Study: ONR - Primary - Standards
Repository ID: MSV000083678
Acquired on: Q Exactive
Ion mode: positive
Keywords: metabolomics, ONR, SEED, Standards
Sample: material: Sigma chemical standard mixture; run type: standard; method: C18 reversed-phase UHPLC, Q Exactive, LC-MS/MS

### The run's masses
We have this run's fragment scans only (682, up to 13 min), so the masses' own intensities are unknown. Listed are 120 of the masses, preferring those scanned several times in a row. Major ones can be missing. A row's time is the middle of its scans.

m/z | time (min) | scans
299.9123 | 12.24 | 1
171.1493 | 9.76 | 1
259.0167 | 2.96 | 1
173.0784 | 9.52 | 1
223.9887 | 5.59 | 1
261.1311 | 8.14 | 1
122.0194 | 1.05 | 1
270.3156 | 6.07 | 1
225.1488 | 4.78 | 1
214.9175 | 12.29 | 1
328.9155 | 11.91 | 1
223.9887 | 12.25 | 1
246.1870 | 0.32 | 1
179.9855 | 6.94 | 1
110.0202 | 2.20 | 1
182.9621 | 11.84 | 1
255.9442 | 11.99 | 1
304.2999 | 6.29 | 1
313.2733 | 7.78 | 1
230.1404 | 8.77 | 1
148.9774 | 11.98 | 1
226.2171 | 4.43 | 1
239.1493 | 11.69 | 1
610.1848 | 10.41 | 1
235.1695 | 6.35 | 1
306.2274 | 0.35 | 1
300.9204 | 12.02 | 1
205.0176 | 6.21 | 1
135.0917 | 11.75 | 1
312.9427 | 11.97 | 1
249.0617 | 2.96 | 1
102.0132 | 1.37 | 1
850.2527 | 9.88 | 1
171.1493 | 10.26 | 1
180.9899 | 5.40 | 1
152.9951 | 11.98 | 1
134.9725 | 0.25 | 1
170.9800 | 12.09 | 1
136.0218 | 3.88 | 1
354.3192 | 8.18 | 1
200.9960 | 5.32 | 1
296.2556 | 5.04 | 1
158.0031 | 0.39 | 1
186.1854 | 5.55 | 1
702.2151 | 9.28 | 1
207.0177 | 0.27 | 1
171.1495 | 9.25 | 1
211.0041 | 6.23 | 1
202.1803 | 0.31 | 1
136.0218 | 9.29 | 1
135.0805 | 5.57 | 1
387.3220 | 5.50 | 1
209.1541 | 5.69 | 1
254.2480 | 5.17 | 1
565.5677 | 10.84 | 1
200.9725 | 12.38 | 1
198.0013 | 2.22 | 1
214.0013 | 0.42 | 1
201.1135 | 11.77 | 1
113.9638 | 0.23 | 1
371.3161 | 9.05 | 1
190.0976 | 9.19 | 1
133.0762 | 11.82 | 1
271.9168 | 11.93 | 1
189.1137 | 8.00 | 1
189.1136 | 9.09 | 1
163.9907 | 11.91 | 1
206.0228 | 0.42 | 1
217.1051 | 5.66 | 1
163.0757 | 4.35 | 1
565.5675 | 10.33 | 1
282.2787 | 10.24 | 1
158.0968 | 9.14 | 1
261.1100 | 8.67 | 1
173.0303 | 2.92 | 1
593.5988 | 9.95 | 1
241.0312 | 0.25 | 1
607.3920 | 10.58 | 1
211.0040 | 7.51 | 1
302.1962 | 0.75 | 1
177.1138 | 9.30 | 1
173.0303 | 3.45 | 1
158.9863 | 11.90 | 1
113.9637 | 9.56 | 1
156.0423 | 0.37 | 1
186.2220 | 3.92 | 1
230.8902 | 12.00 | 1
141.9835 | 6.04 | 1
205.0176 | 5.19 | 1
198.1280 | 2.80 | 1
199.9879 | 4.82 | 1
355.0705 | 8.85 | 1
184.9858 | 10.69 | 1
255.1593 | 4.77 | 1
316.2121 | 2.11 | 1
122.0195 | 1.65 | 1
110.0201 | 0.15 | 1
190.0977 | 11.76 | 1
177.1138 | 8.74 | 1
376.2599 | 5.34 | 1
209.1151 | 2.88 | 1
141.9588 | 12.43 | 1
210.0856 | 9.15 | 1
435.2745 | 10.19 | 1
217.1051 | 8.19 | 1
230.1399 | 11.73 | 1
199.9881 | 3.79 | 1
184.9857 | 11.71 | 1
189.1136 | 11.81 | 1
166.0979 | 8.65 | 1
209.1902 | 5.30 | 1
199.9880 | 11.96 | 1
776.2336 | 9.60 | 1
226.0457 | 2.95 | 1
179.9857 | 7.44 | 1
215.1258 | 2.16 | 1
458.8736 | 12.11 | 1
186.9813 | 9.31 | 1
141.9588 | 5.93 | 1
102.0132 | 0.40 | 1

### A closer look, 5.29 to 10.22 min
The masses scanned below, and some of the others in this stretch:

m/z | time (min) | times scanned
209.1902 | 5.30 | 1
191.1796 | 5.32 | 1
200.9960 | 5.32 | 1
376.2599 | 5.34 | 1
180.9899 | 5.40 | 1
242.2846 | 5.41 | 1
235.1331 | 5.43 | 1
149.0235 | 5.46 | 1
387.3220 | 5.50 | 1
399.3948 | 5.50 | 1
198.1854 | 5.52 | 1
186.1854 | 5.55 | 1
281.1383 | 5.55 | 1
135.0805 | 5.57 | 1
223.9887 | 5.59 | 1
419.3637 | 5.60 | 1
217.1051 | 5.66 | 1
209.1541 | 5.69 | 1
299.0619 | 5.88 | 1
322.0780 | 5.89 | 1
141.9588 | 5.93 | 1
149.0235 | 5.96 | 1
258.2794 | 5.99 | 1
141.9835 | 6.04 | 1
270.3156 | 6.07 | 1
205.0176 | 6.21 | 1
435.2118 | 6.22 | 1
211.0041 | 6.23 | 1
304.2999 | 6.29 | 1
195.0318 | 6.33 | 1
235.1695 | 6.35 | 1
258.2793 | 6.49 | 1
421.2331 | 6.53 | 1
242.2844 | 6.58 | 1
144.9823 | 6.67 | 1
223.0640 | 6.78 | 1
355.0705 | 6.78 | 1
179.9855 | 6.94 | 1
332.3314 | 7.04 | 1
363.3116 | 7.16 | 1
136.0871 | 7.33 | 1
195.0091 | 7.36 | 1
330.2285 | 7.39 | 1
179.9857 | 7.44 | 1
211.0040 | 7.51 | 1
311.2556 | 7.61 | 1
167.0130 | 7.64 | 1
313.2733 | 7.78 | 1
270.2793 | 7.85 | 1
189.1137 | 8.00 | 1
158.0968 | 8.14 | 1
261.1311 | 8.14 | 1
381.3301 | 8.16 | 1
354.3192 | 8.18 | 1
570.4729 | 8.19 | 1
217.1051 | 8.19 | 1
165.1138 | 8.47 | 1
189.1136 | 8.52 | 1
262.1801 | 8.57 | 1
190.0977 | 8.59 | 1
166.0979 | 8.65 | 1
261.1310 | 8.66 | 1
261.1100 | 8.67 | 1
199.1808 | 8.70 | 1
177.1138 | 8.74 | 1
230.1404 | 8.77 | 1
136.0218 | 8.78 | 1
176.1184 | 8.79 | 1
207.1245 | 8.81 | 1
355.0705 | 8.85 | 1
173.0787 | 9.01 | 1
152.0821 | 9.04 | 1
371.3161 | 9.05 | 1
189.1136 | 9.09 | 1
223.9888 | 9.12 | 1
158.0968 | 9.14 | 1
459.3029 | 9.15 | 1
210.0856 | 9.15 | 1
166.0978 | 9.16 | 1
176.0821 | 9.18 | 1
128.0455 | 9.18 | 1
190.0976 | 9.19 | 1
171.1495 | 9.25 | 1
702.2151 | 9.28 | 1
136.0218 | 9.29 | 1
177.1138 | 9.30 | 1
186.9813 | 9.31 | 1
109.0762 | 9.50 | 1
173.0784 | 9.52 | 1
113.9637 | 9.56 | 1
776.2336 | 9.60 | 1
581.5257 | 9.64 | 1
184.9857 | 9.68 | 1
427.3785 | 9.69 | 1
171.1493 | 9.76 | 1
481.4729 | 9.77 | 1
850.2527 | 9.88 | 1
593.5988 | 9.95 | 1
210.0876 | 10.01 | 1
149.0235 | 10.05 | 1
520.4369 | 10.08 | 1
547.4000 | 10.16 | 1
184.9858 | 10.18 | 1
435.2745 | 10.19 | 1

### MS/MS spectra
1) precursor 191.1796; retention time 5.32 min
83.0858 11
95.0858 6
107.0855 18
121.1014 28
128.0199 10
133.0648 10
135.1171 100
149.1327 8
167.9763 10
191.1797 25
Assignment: Ion formula C14H23+; adduct and structure open. Confidence 1.00.
Structure candidates for C14H24O [M+H-H2O]+, most likely first:
0.08 CC(C)=CC1(O)C2(C)CCC(C2)C1(C)C
0.04 2-methyl-4-(2,6,6-trimethylcyclohexen-1-yl)but-3-en-2-ol, CC1=C(C=CC(C)(C)O)C(C)(C)CCC1
0.03 1,2,3,3,5,6-hexamethylbicyclo[2.2.2]oct-5-en-2-ol, CC1=C(C)C2(C)CCC1C(C)(C)C2(C)O
0.85 other
Fragment ions:
m/z 83.0858 C6H11+ (C8H12 lost)
m/z 95.0858 C7H11+ (C7H12 lost)
m/z 107.0855 C8H11+ (C6H12 lost)
m/z 121.1014 C9H13+ (C5H10 lost)
m/z 135.1171 C10H15+ (C4H8 lost)
m/z 149.1327 C11H17+ (C3H6 lost)
m/z 191.1797 C14H23+ (precursor)

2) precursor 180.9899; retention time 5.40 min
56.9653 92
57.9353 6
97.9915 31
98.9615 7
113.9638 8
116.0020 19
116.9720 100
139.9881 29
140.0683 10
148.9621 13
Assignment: Reads as inorganic or metal-containing ion. Confidence 0.80.

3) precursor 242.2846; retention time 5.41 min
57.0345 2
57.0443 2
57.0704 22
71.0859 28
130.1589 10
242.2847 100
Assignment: Ion formula C16H36N+; adduct and structure open. Confidence 1.00. Likely class: Organonitrogen compounds.
Fragment ions:
m/z 57.0704 C4H9+ (C12H27N lost)
m/z 71.0859 C5H11+ (C11H25N lost)
m/z 130.1589 C8H20N+ (C8H16 lost)
m/z 242.2847 C16H36N+ (precursor)

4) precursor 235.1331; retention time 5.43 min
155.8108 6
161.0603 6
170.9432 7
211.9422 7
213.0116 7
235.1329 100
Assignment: Tentative composition C14H19O3+.

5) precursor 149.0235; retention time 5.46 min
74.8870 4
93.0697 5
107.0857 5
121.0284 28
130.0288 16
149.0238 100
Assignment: Ion formula C8H5O3+; adduct and structure open.

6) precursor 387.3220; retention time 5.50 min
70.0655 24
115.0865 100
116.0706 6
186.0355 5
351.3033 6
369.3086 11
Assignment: Tentatively 3-hydroxyhexadecanoyl ornithine, CCCCCCCCCCCCCC(O)CC(=O)NC(CCCN)C(=O)O or a related isomer (C21H42N2O4, [M+H]+). Confidence 0.56. Likely class: Carboxylic acids and derivatives.
Fragment ions:
m/z 70.0655 C4H8N+
m/z 115.0865 C5H11N2O+
m/z 116.0706 C5H10NO2+

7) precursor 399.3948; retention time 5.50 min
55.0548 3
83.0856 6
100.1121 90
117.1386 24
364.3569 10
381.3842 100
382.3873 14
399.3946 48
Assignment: Likely formula C24H50N2O2 ([M+H]+, ion C24H51N2O2+). Confidence 0.99. Likely class: Fatty Acyls.
Fragment ions:
m/z 83.0856 C6H11+
m/z 100.1121 C6H14N+
m/z 117.1386 C6H17N2+
m/z 364.3569 C24H46NO+ (H2O + NH3 lost)
m/z 381.3842 C24H49N2O+ (H2O lost)
m/z 399.3946 C24H51N2O2+ (precursor)

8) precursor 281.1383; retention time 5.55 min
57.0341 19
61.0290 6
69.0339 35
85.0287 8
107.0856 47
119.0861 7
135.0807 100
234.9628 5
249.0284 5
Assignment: Ion formula C15H21O5+; adduct and structure open. Confidence 1.00.
Structure candidates for C15H22O6 [M+H-H2O]+, most likely first:
0.27 Cc1ccc(C2OC(CO)C(O)C(C(O)CO)O2)cc1C
0.09 Cc1ccc(C2OCC(O)C(C(O)C(O)CO)O2)cc1C
0.07 Cc1ccc(C2OCC(O)C(C(O)C(O)CO)O2)c(C)c1
0.57 other
Fragment ions:
m/z 57.0341 C3H5O+
m/z 61.0290 C2H5O2+
m/z 69.0339 C4H5O+
m/z 85.0287 C4H5O2+ (C11H16O3 lost)
m/z 107.0856 C8H11+ (C7H10O5 lost)
m/z 119.0861 C9H11+ (C6H10O5 lost)
m/z 135.0807 C9H11O+ (C6H10O4 lost)

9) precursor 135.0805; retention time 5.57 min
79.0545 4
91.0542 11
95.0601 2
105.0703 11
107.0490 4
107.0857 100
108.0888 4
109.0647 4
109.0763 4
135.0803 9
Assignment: Ion formula C9H11O+; adduct and structure open. Confidence 1.00. Likely class: Benzene and substituted derivatives.
Fragment ions:
m/z 91.0542 C7H7+ (C2H4O lost)
m/z 105.0703 C8H9+ (CH2O lost)
m/z 107.0490 C7H7O+ (C2H4 lost)
m/z 107.0857 C8H11+ (CO lost)
m/z 135.0803 C9H11O+ (precursor)

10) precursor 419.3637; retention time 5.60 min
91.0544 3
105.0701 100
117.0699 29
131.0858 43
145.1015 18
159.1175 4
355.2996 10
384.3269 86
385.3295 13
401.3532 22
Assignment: Likely formula C26H46N2O2 ([M+H]+, ion C26H47N2O2+). Confidence 0.85.
Fragment ions:
m/z 105.0701 C8H9+
m/z 117.0699 C9H9+
m/z 131.0858 C10H11+
m/z 145.1015 C11H13+
m/z 159.1175 C12H15+
m/z 355.2996 C25H39O+
m/z 384.3269 C26H42NO+ (H2O + NH3 lost)
m/z 401.3532 C26H45N2O+ (H2O lost)

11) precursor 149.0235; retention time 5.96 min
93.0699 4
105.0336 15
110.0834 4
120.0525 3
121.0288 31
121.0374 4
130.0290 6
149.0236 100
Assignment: Ion formula C8H5O3+; adduct and structure open. Confidence 0.98.
Fragment ions:
m/z 105.0336 C7H5O+ (CO2 lost)
m/z 121.0288 C7H5O2+ (CO lost)
m/z 149.0236 C8H5O3+ (precursor)

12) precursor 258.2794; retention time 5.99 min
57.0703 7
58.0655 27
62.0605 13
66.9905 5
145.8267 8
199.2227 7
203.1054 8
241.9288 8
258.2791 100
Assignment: Ion formula C16H36NO+; adduct and structure open. Confidence 0.97.
Fragment ions:
m/z 57.0703 C4H9+
m/z 58.0655 C3H8N+
m/z 62.0605 C2H8NO+ (C14H28 lost)
m/z 258.2791 C16H36NO+ (precursor)

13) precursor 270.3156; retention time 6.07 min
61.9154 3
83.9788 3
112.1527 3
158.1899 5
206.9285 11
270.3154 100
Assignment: Ion formula C18H40N+; adduct and structure open.

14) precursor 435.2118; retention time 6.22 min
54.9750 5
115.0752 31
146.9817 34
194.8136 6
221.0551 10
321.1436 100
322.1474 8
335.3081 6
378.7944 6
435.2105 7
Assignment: Likely formula C18H37O8P ([M+Na]+, ion C18H37NaO8P+). Confidence 0.96. Likely class: Organic phosphoric acids and derivatives.
Structure candidates for C18H37O8P [M+Na]+, most likely first:
0.11 bis(2-butoxyethyl) 2-(4-oxobutoxy)ethyl phosphate, CCCCOCCOP(=O)(OCCOCCCC)OCCOCCCC=O
0.08 CCCCOCCOP(=O)(OCCOCCCC)OCCOC(=O)CCC (in silico)
0.03 CCCCOCCOP(=O)(OCCOCCCC)OCCOC(=O)C(C)C (in silico)
0.78 other
Fragment ions:
m/z 115.0752 C6H11O2+
m/z 146.9817 C2H5NaO4P+
m/z 221.0551 C6H15NaO5P+
m/z 321.1436 C12H27NaO6P+ (C6H10O2 lost)
m/z 435.2105 C18H37NaO8P+ (precursor)

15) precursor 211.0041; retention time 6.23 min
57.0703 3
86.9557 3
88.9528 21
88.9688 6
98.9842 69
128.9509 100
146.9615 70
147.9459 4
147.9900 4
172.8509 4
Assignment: Reads as inorganic or metal-containing ion. Confidence 0.80.

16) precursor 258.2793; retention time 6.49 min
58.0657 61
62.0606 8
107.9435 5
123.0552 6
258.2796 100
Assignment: Ion formula C16H36NO+; adduct and structure open. Confidence 0.99.
Fragment ions:
m/z 58.0657 C3H8N+
m/z 62.0606 C2H8NO+ (C14H28 lost)
m/z 258.2796 C16H36NO+ (precursor)

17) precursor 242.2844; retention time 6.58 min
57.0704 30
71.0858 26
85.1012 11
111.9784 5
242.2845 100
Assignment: Ion formula C16H36N+; adduct and structure open. Confidence 1.00. Likely class: Organonitrogen compounds.
Fragment ions:
m/z 57.0704 C4H9+ (C12H27N lost)
m/z 71.0858 C5H11+ (C11H25N lost)
m/z 85.1012 C6H13+ (C10H23N lost)
m/z 242.2845 C16H36N+ (precursor)

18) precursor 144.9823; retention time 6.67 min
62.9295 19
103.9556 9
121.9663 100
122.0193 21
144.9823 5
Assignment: Reads as inorganic or metal-containing ion. Confidence 0.80.

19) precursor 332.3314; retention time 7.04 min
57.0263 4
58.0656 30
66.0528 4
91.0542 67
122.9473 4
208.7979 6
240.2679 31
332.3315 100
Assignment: Ion formula C23H42N+; adduct and structure open. Confidence 1.00. Likely class: Benzene and substituted derivatives.
Fragment ions:
m/z 58.0656 C3H8N+
m/z 91.0542 C7H7+
m/z 240.2679 C16H34N+ (C7H8 lost)
m/z 332.3315 C23H42N+ (precursor)

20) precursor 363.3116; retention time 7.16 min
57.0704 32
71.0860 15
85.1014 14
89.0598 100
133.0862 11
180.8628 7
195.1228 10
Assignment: Tentative: 3,6,9,12-Tetraoxatetracosan-1-ol (C20H42O5, [M+H]+), CCCCCCCCCCCCOCCOCCOCCOCCO, or a close isomer. Chain, branch and double-bond positions are not determined.
Fragment ions:
m/z 57.0704 C4H9+
m/z 71.0860 C5H11+
m/z 85.1014 C6H13+
m/z 195.1228 C8H19O5+ (C12H24 lost)

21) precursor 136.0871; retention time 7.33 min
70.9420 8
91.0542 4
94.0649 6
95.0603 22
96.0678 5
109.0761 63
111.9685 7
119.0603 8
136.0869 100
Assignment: Ion formula C7H10N3+; adduct and structure open. Confidence 1.00.
Fragment ions:
m/z 94.0649 C6H8N+ (CH2N2 lost)
m/z 95.0603 C5H7N2+ (C2H3N lost)
m/z 109.0761 C6H9N2+ (HCN lost)
m/z 119.0603 C7H7N2+ (NH3 lost)
m/z 136.0869 C7H10N3+ (precursor)

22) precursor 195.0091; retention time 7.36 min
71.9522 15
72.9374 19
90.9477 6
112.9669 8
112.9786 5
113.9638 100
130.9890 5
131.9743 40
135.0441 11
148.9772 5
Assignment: Reads as inorganic or metal-containing ion. Confidence 0.80.

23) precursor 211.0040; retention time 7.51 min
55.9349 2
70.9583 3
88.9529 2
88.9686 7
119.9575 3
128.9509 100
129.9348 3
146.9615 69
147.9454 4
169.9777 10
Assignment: Reads as inorganic or metal-containing ion. Confidence 0.80.

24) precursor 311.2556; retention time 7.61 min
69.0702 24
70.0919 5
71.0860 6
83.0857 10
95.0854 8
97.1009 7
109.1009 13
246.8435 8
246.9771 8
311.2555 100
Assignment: Unknown.

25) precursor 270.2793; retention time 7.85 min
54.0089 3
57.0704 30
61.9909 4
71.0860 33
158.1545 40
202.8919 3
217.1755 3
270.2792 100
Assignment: Likely formula C17H35NO ([M+H]+, ion C17H36NO+). Confidence 0.97.
Structure candidates for C17H35NO [M+H]+, most likely first:
0.28 N,N-bis(2-ethylhexyl)formamide, CCCCC(CC)CN(C=O)CC(CC)CCCC
0.06 N,N-dioctylformamide, CCCCCCCCN(C=O)CCCCCCCC
0.04 N-octylnonanamide, CCCCCCCCNC(=O)CCCCCCCC
0.62 other
Fragment ions:
m/z 57.0704 C4H9+
m/z 71.0860 C5H11+ (C12H25NO lost)
m/z 158.1545 C9H20NO+ (C8H16 lost)
m/z 270.2792 C17H36NO+ (precursor)

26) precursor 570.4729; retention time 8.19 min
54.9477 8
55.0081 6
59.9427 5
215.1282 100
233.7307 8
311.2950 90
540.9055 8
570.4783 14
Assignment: Tentative formulas, best first: C33H64NO6+, score 0.46.

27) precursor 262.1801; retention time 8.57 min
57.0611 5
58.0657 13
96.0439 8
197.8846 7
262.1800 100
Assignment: Ion formula C16H24NO2+; adduct and structure open. Confidence 0.93.
Structure candidates for C16H25NO3 [M+H-H2O]+, most likely first:
0.28 Axomadol, COc1cccc(C2(O)CC(O)CCC2CN(C)C)c1
0.72 other
Fragment ions:
m/z 58.0657 C3H8N+
m/z 96.0439 C5H6NO+ (C11H18O lost)
m/z 262.1800 C16H24NO2+ (precursor)

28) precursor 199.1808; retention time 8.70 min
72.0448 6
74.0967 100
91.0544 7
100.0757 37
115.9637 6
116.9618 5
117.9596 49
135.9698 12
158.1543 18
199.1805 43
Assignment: Likely formula C11H22N2O ([M+H]+, ion C11H23N2O+). Confidence 0.94. Likely class: Organic carbonic acids and derivatives.
Structure candidates for C11H22N2O [M+H]+, most likely first:
0.38 3-cyclohexyl-1,1-diethylurea, CCN(CC)C(=O)NC1CCCCC1
0.62 other
Fragment ions:
m/z 72.0448 C3H6NO+ (C8H17N lost)
m/z 74.0967 C4H12N+ (C7H11NO lost)
m/z 91.0544 C7H7+
m/z 100.0757 C5H10NO+ (C6H13N lost)
m/z 158.1543 C9H20NO+ (C2H3N lost)
m/z 199.1805 C11H23N2O+ (precursor)

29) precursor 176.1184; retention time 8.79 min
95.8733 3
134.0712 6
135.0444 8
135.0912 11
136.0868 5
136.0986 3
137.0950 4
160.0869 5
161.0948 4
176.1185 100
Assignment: Ion formula C10H14N3+; adduct and structure open. Confidence 0.93.
Fragment ions:
m/z 134.0712 C7H8N3+ (C3H6 lost)
m/z 135.0912 C8H11N2+ (C2H3N lost)
m/z 136.0868 C7H10N3+ (C3H4 lost)
m/z 160.0869 C9H10N3+ (CH4 lost)
m/z 161.0948 C9H11N3+•
m/z 176.1185 C10H14N3+ (precursor)

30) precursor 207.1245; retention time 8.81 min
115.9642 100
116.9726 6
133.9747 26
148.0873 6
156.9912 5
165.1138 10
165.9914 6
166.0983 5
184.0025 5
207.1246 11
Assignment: Tentative composition C10H15N4O+. This ion alone may not settle the call. Some main peaks are unassigned, so the spectrum may be mixed.

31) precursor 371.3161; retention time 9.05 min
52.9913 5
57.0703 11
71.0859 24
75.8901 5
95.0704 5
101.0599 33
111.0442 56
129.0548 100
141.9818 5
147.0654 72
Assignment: C22H42O4, seen as [M+H]+. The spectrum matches Di(2-ethylhexyl) adipate, CCCCC(CC)COC(=O)CCCCC(=O)OCC(CC)CCCC (MSI level 2). Belongs to Lipids and lipid-like molecules > Fatty Acyls.
Fragment ions:
m/z 57.0703 C4H9+ (piece *CCCC)
m/z 71.0859 C5H11+
m/z 101.0599 C5H9O2+
m/z 111.0442 C6H7O2+
m/z 129.0548 C6H9O3+
m/z 147.0654 C6H11O4+

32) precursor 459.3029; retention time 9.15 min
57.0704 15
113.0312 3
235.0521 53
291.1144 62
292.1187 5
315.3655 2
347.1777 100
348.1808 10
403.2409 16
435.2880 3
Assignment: Likely formula C28H43O3P ([M+H]+, ion C28H44O3P+). Confidence 0.90. Likely class: Benzene and substituted derivatives.
Structure candidates for C28H43O3P [M+H]+, most likely first:
0.49 bis(2,4-ditert-butylphenyl) hydrogen phosphite, CC(C)(C)c1ccc(OP(O)Oc2ccc(C(C)(C)C)cc2C(C)(C)C)c(C(C)(C)C)c1
0.03 bis(3,5-ditert-butylphenyl) hydrogen phosphite, CC(C)(C)c1cc(OP(O)Oc2cc(C(C)(C)C)cc(C(C)(C)C)c2)cc(C(C)(C)C)c1
0.03 bis(3,4-ditert-butylphenyl) hydrogen phosphite, CC(C)(C)c1ccc(OP(O)Oc2ccc(C(C)(C)C)c(C(C)(C)C)c2)cc1C(C)(C)C
0.45 other
Fragment ions:
m/z 57.0704 C4H9+
m/z 235.0521 C12H12O3P+
m/z 291.1144 C16H20O3P+ (C12H24 lost)
m/z 347.1777 C20H28O3P+ (C8H16 lost)
m/z 403.2409 C24H36O3P+ (C4H8 lost)

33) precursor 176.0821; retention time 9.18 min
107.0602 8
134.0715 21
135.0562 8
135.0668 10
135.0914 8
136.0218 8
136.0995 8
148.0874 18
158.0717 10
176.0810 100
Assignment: Ion formula C9H10N3O+; adduct and structure open. Confidence 0.93.
Fragment ions:
m/z 107.0602 C6H7N2+ (C3H3NO lost)
m/z 134.0715 C7H8N3+ (C2H2O lost)
m/z 135.0562 C7H7N2O+ (C2H3N lost)
m/z 148.0874 C8H10N3+ (CO lost)
m/z 158.0717 C9H8N3+ (H2O lost)
m/z 176.0810 C9H10N3O+ (precursor)

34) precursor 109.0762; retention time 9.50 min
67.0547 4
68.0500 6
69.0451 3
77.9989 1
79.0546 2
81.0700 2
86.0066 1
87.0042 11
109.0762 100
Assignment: Ion formula C6H9N2+; adduct and structure open.

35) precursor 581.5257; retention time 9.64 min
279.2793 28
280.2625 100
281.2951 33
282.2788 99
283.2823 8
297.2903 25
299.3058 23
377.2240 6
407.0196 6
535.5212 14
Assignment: Tentative composition C35H69N2O4+. Confidence 0.72.
Fragment ions:
m/z 279.2793 C18H35N2+
m/z 280.2625 C18H34NO+
m/z 281.2951 C18H37N2+
m/z 282.2788 C18H36NO+
m/z 297.2903 C18H37N2O+
m/z 299.3058 C18H39N2O+
m/z 535.5212 C34H67N2O2+ (CH2O2 lost)

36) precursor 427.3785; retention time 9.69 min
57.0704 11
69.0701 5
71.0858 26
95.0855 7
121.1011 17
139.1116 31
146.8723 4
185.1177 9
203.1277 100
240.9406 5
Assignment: Likely formula C26H50O4 ([M+H]+, ion C26H51O4+). Confidence 0.98. Likely class: Fatty Acyls.
Fragment ions:
m/z 57.0704 C4H9+
m/z 69.0701 C5H9+
m/z 71.0858 C5H11+
m/z 95.0855 C7H11+
m/z 121.1011 C9H13+
m/z 139.1116 C9H15O+
m/z 185.1177 C10H17O3+
m/z 203.1277 C10H19O4+

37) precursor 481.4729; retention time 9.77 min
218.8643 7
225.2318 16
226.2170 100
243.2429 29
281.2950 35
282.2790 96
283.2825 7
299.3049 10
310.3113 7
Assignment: Likely formula C30H60N2O2 ([M+H]+, ion C30H61N2O2+). Confidence 0.97.
Structure candidates for C30H60N2O2 [M+H]+, most likely first:
0.18 CCCCCCCCCCCCCCCC(=O)NCCNC(=O)CCCCCCCCCCC (in silico)
0.82 other
Fragment ions:
m/z 225.2318 C14H29N2+
m/z 226.2170 C14H28NO+
m/z 243.2429 C14H31N2O+
m/z 281.2950 C18H37N2+
m/z 282.2790 C18H36NO+ (C12H25NO lost)
m/z 299.3049 C18H39N2O+ (C12H22O lost)
m/z 310.3113 C20H40NO+ (C10H21NO lost)

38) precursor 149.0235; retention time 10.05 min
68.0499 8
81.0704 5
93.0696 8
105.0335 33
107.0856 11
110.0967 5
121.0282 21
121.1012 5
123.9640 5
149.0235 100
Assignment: Ion formula C8H5O3+; adduct and structure open. Confidence 0.98.
Fragment ions:
m/z 105.0335 C7H5O+ (CO2 lost)
m/z 121.0282 C7H5O2+ (CO lost)
m/z 149.0235 C8H5O3+ (precursor)

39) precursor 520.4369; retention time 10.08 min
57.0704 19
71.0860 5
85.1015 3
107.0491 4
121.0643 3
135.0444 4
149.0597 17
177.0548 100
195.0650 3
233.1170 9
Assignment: Likely formula C32H54O4 ([M+NH4]+, ion C32H58NO4+). Confidence 0.98.
Fragment ions:
m/z 57.0704 C4H9+
m/z 71.0860 C5H11+
m/z 135.0444 C8H7O2+
m/z 149.0597 C9H9O2+
m/z 177.0548 C10H9O3+
m/z 233.1170 C14H17O3+

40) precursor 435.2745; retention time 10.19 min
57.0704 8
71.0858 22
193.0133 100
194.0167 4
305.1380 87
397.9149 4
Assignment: Likely formula C25H38O6 ([M+H]+, ion C25H39O6+). Confidence 0.98. Likely class: Benzene and substituted derivatives.
Structure candidates for C25H38O6 [M+H]+, most likely first:
0.10 2,5-bis(2-ethylhexoxycarbonyl)benzoic acid, CCCCC(CC)COC(=O)c1ccc(C(=O)OCC(CC)CCCC)c(C(=O)O)c1
0.06 2,4-Di-(2-ethylhexyl) trimellitate, CCCCC(CC)COC(=O)c1ccc(C(=O)O)c(C(=O)OCC(CC)CCCC)c1
0.06 3,4-bis(2-ethylhexoxycarbonyl)benzoic acid, CCCCC(CC)COC(=O)c1ccc(C(=O)O)cc1C(=O)OCC(CC)CCCC
0.04 2,5-bis(octoxycarbonyl)benzoic acid, CCCCCCCCOC(=O)c1ccc(C(=O)OCCCCCCCC)c(C(=O)O)c1
0.74 other
Fragment ions:
m/z 57.0704 C4H9+
m/z 71.0858 C5H11+
m/z 193.0133 C9H5O5+
m/z 305.1380 C17H21O5+ (C8H18O lost)

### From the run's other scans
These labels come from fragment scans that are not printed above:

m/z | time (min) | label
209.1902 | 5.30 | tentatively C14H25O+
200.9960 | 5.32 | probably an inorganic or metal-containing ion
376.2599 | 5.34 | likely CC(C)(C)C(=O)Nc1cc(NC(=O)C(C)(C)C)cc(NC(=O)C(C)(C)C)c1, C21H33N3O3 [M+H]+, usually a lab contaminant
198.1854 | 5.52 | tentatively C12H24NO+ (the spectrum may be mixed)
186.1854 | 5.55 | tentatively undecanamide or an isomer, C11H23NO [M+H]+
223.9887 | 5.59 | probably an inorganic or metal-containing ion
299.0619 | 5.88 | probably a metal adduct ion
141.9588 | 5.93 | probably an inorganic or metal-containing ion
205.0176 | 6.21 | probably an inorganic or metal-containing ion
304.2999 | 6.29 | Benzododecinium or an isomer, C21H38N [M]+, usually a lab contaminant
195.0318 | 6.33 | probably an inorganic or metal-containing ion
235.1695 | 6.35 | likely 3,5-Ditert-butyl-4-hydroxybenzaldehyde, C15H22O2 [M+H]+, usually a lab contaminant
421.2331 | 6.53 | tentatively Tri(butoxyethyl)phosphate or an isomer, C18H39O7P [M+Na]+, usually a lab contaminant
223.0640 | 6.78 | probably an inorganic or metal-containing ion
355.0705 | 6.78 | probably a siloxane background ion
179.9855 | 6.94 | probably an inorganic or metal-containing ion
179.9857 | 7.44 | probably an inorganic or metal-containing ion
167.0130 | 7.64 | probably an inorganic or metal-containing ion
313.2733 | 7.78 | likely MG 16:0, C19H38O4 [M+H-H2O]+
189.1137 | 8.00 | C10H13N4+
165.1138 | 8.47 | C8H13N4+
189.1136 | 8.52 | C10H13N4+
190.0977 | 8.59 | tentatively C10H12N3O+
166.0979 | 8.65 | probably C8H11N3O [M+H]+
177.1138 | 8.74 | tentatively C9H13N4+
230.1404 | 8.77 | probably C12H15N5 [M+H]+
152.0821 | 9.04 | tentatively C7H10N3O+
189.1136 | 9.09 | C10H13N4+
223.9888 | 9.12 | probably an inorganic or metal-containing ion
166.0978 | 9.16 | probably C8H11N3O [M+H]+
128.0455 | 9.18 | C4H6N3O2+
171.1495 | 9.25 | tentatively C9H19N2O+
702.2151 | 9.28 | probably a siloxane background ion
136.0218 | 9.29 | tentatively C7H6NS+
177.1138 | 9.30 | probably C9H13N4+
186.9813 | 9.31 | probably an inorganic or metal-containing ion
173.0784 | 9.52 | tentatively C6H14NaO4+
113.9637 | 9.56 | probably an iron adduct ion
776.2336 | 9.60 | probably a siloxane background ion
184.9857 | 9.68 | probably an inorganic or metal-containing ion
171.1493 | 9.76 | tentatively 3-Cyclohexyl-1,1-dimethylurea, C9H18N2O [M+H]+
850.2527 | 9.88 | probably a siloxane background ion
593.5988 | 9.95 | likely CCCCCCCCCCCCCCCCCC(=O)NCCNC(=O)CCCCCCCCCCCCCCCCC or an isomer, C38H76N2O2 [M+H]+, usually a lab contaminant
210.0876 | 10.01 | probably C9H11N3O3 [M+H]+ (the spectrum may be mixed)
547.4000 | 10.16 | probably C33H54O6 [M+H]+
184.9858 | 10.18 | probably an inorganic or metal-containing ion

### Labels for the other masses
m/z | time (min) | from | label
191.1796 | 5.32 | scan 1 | C14H23+
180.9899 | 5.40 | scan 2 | probably an inorganic or metal-containing ion
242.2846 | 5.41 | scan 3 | C16H36N+
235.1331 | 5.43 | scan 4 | tentatively C14H19O3+
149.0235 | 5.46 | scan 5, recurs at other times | probably C8H5O3+ (perhaps background, or a peak's tail)
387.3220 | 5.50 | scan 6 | tentatively 3-hydroxyhexadecanoyl ornithine or an isomer, C21H42N2O4 [M+H]+
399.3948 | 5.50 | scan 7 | probably C24H50N2O2 [M+H]+
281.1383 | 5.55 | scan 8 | C15H21O5+
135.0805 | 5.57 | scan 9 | C9H11O+
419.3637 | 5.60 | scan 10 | probably C26H46N2O2 [M+H]+
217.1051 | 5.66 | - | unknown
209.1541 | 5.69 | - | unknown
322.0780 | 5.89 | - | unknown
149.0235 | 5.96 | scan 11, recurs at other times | C8H5O3+ (perhaps background, or a peak's tail)
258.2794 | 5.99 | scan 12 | C16H36NO+
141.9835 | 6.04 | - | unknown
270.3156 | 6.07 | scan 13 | probably C18H40N+
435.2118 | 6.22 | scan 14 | probably C18H37O8P [M+Na]+
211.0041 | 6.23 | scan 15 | probably an inorganic or metal-containing ion
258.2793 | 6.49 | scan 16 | C16H36NO+
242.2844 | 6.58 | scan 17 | C16H36N+
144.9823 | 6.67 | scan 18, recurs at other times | probably an inorganic or metal-containing ion (perhaps background, or a peak's tail)
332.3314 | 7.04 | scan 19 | C23H42N+
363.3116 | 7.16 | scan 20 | tentatively 3,6,9,12-Tetraoxatetracosan-1-ol or an isomer, C20H42O5 [M+H]+, usually a lab contaminant
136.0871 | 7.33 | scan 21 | C7H10N3+
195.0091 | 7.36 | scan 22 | probably an inorganic or metal-containing ion
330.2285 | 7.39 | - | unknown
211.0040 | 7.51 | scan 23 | probably an inorganic or metal-containing ion
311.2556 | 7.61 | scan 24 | unknown
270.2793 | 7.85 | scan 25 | probably C17H35NO [M+H]+
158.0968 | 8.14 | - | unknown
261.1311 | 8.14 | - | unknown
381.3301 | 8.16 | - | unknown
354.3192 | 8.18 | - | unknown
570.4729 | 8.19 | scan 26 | unknown
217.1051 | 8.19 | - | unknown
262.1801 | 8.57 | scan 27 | C16H24NO2+
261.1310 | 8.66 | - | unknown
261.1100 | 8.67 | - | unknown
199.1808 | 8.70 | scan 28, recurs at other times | probably C11H22N2O [M+H]+ (perhaps background, or a peak's tail)
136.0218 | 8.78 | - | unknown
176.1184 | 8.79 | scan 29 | C10H14N3+
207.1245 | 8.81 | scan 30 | tentatively C10H15N4O+ (the spectrum may be mixed)
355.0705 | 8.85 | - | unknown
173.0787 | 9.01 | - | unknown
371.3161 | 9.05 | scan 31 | putatively Di(2-ethylhexyl) adipate, C22H42O4 [M+H]+, usually a lab contaminant
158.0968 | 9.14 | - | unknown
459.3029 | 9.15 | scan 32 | probably C28H43O3P [M+H]+
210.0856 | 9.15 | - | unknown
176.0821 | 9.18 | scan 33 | C9H10N3O+
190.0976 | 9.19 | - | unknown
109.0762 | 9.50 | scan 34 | probably C6H9N2+
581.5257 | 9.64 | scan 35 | tentatively C35H69N2O4+
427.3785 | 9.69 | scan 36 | probably C26H50O4 [M+H]+
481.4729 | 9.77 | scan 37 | probably C30H60N2O2 [M+H]+
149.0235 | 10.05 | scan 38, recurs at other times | C8H5O3+ (perhaps background, or a peak's tail)
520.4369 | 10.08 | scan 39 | probably C32H54O4 [M+NH4]+
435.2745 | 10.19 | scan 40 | probably C25H38O6 [M+H]+